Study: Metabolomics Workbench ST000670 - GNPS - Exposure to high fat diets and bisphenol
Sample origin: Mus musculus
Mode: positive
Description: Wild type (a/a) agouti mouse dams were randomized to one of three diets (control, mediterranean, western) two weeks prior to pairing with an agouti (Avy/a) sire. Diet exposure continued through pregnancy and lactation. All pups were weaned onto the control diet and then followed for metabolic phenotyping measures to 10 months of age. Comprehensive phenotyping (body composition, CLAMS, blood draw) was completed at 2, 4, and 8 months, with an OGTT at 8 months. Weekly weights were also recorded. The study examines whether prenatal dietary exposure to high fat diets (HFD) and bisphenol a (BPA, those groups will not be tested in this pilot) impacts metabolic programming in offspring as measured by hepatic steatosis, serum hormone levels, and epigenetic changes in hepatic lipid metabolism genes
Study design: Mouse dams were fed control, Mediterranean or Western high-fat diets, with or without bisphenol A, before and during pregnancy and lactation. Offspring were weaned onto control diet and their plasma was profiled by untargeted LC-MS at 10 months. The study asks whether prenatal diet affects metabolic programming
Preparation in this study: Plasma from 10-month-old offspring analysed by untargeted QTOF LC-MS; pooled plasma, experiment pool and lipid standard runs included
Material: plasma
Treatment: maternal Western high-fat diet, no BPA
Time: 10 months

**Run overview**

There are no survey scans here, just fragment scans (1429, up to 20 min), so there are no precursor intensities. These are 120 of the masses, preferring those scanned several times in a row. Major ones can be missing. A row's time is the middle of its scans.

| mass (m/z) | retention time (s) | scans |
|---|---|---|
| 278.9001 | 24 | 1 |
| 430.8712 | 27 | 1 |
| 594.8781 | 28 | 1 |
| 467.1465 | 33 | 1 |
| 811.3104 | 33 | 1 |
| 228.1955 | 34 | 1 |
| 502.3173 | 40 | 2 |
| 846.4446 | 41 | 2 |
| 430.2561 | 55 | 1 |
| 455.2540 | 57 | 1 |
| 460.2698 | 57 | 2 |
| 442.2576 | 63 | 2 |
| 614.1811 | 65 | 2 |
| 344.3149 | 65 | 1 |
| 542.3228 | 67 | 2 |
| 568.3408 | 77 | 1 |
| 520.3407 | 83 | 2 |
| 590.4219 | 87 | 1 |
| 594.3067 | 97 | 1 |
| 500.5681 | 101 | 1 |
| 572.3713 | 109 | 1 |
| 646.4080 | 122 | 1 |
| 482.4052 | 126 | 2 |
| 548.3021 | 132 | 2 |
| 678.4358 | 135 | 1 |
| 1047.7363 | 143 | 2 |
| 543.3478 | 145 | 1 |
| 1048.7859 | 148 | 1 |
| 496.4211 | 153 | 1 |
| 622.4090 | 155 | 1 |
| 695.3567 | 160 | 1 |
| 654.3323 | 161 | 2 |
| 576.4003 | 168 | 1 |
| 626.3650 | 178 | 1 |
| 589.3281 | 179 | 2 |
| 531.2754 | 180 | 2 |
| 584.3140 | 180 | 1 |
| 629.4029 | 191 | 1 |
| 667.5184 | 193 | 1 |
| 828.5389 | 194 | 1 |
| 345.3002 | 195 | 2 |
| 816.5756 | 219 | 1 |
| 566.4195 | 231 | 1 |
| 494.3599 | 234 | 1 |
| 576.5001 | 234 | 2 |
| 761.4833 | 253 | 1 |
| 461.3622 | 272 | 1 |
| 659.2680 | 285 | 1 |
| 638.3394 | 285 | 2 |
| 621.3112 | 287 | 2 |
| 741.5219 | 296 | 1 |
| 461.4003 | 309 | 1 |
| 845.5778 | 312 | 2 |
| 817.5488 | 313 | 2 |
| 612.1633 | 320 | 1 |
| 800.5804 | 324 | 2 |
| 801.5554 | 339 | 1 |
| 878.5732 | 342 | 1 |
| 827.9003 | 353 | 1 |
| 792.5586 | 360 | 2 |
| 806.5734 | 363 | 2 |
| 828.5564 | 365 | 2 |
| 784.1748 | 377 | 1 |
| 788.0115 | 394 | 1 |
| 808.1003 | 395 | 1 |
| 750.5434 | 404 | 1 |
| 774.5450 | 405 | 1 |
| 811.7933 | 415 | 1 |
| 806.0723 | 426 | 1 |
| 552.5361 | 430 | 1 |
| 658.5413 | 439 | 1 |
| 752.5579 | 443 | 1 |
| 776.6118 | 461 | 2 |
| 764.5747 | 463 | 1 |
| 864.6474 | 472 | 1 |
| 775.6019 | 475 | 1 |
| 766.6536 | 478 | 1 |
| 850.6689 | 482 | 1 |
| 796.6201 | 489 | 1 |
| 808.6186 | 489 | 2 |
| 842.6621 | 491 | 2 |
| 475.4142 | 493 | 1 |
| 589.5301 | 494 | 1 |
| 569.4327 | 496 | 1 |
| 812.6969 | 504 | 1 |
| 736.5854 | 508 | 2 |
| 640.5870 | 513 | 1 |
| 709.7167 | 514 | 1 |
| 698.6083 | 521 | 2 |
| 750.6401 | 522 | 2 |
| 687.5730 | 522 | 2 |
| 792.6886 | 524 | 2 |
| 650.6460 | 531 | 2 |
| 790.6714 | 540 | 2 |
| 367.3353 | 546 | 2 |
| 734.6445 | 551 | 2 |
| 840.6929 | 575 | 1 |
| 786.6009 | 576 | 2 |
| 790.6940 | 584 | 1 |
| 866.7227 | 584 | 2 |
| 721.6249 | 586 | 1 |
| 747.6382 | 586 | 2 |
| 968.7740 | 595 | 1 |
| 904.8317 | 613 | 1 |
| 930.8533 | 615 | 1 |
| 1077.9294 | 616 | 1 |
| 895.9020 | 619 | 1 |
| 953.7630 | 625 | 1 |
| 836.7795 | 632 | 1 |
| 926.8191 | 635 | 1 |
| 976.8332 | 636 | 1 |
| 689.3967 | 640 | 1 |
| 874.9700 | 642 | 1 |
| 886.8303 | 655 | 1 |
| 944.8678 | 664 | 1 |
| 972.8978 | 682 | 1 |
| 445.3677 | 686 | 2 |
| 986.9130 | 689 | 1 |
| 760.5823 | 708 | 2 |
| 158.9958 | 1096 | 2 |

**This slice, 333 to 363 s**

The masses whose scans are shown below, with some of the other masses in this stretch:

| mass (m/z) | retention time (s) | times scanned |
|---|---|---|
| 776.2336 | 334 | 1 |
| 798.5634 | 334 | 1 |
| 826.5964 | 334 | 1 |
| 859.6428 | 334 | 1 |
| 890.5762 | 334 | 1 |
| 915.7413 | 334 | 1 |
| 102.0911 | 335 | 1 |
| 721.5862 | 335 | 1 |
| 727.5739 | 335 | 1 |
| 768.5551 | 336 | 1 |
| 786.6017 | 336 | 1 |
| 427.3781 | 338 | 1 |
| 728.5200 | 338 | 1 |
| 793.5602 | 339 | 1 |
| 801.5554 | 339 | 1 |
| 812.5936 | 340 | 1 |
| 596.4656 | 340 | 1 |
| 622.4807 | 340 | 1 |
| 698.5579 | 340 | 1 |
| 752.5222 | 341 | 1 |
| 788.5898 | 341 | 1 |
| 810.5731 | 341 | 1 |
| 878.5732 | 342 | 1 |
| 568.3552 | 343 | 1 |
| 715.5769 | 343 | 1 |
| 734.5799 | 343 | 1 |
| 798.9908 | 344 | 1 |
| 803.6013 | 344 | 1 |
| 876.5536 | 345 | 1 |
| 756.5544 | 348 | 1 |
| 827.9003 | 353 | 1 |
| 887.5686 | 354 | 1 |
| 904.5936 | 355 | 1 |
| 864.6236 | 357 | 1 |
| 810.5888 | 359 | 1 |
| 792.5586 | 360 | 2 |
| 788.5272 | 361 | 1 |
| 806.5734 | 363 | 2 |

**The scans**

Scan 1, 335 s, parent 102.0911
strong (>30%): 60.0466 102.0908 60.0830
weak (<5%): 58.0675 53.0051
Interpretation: Best ion formula, uncertain: C5H12NO+.

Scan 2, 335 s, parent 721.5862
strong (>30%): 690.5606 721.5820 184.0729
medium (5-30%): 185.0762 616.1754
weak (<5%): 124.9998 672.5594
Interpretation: Best ion formula, uncertain: C39H82N2O7P+. A better scan would help confirm this.

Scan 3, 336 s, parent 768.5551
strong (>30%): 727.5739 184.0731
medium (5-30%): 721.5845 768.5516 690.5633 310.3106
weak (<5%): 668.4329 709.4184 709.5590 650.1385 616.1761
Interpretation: Best ion formula, uncertain: C43H79NO8P+.

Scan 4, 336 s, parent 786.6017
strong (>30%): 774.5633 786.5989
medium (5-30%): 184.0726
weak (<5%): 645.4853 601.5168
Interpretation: Best ion formula, uncertain: C44H85NO8P+. Much of the strong signal is not assigned to this ion.

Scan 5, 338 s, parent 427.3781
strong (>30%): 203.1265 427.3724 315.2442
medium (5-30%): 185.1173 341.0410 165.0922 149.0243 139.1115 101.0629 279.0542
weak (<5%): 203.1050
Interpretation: Composition C26H51O4+; not identified further. A better scan would help confirm this.

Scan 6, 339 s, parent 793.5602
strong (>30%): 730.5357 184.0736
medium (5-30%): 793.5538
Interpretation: Best ion formula, uncertain: C45H79NO8P+. What was isolated is the M+1 isotope of that ion.

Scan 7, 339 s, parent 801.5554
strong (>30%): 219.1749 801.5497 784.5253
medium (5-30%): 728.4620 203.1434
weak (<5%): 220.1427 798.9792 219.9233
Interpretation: Tentatively Irganox 3114, CC(C)(C)c1cc(Cn2c(=O)n(Cc3cc(C(C)(C)C)c(O)c(C(C)(C)C)c3)c(=O)n(Cc3cc(C(C)(C)C)c(O)c(C(C)(C)C)c3)c2=O)cc(C(C)(C)C)c1O (C48H69N3O6, [M+NH4]+). Class: Benzene and substituted derivatives.
Structure candidates for C48H69N3O6 [M+NH4]+, most likely first:
0.66 Irganox 3114, CC(C)(C)c1cc(Cn2c(=O)n(Cc3cc(C(C)(C)C)c(O)c(C(C)(C)C)c3)c(=O)n(Cc3cc(C(C)(C)C)c(O)c(C(C)(C)C)c3)c2=O)cc(C(C)(C)C)c1O
0.34 none of these
Peaks:
203.1434 = C14H19O+
219.1749 = C15H23O+
728.4620 = C44H62N3O6+ (C4H11N lost)
784.5253 = C48H70N3O6+ (NH3 lost)
801.5497 = C48H73N4O6+ precursor

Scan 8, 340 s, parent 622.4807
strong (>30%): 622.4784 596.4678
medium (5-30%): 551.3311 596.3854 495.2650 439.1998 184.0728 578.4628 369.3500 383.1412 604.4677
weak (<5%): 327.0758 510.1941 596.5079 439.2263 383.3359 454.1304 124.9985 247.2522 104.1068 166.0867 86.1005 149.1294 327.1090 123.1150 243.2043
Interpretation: Probably PC O-25:0, C33H68NO7P, as [M+H]+.

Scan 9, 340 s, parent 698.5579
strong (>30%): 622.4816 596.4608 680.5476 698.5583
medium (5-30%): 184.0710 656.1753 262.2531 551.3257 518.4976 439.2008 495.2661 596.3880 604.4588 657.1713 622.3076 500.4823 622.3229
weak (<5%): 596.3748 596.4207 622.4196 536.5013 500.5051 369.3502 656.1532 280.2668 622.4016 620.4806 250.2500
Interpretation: Probably HexCer 34:2;O2, C40H75NO8, as [M+H]+.

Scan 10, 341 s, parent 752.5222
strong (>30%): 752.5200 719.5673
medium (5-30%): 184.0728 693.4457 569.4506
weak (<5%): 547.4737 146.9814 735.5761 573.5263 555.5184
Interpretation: Best ion formula, uncertain: C40H76NNaO8P+.

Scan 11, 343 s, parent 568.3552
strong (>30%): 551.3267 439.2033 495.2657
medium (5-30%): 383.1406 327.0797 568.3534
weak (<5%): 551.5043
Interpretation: C34H51NO4P+; most likely C34H47O4P as [M+NH4]+. No structure assigned.
Structure candidates for C34H47O4P [M+NH4]+, most likely first:
0.22 bis(2,4-ditert-butylphenyl) phenyl phosphate, CC(C)(C)c1ccc(OP(=O)(Oc2ccccc2)Oc2ccc(C(C)(C)C)cc2C(C)(C)C)c(C(C)(C)C)c1
0.12 CC(C)(C)c1ccc(OP(=O)(Oc2ccc(C(C)(C)C)cc2)Oc2ccc(C(C)(C)C)cc2C(C)(C)C)cc1 (in silico)
0.66 none of these
Peaks:
327.0797 = C18H16O4P+
383.1406 = C22H24O4P+
439.2033 = C26H32O4P+
495.2657 = C30H40O4P+ (C4H11N lost)
551.3267 = C34H48O4P+ (NH3 lost)
568.3534 = C34H51NO4P+ precursor

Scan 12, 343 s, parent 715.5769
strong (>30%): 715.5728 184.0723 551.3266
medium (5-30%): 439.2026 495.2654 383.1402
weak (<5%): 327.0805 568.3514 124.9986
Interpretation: Lipid: SM 35:2;O2 (C40H79N2O6P, [M+H]+).

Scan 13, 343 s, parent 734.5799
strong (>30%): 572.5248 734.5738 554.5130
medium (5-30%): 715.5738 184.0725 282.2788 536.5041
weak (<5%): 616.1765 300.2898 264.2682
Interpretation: Composition C40H80NO10+; not identified further. Class: Sphingolipids.
Peaks:
282.2788 = C18H36NO+
536.5041 = C34H66NO3+
554.5130 = C34H68NO4+
572.5248 = C34H70NO5+
734.5738 = C40H80NO10+ precursor

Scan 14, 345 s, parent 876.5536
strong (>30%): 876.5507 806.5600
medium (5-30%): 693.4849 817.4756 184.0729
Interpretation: Best ion formula, uncertain: C50H80NNaO8P+.

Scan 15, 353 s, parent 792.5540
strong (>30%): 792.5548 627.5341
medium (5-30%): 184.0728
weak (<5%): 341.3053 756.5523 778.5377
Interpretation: Best ion formula, uncertain: C45H79NO8P+. Class: Glycerophospholipids.
Peaks:
184.0728 = C5H15NO4P+
341.3053 = C21H41O3+
627.5341 = C41H71O4+
792.5548 = C45H79NO8P+ precursor

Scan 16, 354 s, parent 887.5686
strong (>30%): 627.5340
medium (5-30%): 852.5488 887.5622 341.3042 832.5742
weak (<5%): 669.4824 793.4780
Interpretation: C47H84O13P+; most likely C47H83O13P as [M+H]+. No structure assigned. Class: Glycerophospholipids.
Peaks:
341.3042 = C21H41O3+
627.5340 = C41H71O4+
852.5488 = C47H81O11P+•
887.5622 = C47H84O13P+ precursor

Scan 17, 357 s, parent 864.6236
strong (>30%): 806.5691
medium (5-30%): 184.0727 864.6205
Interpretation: Best ion formula, uncertain: C46H88NO13+. What was isolated is the M+2 isotope of that ion.

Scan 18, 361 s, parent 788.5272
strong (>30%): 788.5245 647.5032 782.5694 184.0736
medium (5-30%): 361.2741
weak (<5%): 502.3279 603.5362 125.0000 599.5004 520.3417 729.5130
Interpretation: Composition C45H75NO8P+; not identified further. Class: Glycerophospholipids.
Peaks:
184.0736 = C5H15NO4P+
361.2741 = C23H37O3+
502.3279 = C26H49NO6P+
647.5032 = C43H67O4+
788.5245 = C45H75NO8P+ precursor

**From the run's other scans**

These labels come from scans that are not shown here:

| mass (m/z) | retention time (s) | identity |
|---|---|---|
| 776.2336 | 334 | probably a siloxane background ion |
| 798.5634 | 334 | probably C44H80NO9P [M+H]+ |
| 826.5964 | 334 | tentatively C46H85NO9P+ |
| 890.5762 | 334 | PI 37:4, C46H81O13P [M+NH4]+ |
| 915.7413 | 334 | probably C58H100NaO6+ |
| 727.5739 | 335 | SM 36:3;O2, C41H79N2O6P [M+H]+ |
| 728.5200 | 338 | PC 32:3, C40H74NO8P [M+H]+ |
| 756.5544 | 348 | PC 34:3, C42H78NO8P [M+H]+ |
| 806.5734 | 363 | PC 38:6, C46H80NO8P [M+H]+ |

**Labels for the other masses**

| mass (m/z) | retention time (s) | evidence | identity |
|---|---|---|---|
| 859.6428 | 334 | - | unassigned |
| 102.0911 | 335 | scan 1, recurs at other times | tentatively C5H12NO+ (perhaps background, or a peak's tail) |
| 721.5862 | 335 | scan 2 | tentatively C39H82N2O7P+ |
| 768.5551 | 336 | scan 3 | tentatively C43H79NO8P+ |
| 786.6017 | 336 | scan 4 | tentatively C44H85NO8P+ (the spectrum may be mixed) |
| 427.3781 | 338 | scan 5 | probably C26H51O4+ |
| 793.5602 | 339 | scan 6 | perhaps an isotope peak of C45H79NO8P+ |
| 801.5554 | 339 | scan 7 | tentatively Irganox 3114, C48H69N3O6 [M+NH4]+, usually a lab contaminant |
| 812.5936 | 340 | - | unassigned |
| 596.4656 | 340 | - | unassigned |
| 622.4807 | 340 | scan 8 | likely PC O-25:0, C33H68NO7P [M+H]+ |
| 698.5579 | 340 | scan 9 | likely HexCer 34:2;O2, C40H75NO8 [M+H]+ |
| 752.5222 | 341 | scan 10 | tentatively C40H76NNaO8P+ |
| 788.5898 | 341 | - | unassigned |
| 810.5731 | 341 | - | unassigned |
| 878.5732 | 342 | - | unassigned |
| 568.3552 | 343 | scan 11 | probably C34H47O4P [M+NH4]+ |
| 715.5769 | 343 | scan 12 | SM 35:2;O2, C40H79N2O6P [M+H]+ |
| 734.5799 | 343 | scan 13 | C40H80NO10+ |
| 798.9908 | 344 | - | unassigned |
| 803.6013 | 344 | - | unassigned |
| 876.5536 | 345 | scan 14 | tentatively C50H80NNaO8P+ |
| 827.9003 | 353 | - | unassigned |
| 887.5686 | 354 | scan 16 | probably C47H83O13P [M+H]+ |
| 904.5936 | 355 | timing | probably [M+NH4]+ of the molecule that gives 887.5686 (C47H83O13P) |
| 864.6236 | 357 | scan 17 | perhaps an isotope peak of C46H88NO13+ |
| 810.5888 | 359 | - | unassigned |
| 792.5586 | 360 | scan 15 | tentatively C45H79NO8P+ |
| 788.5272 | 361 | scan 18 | C45H75NO8P+ |

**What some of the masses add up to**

- At 354 s, 2 masses probably come from one molecule, C47H83O13P: 887.5686 [M+H]+ and 904.5936 [M+NH4]+.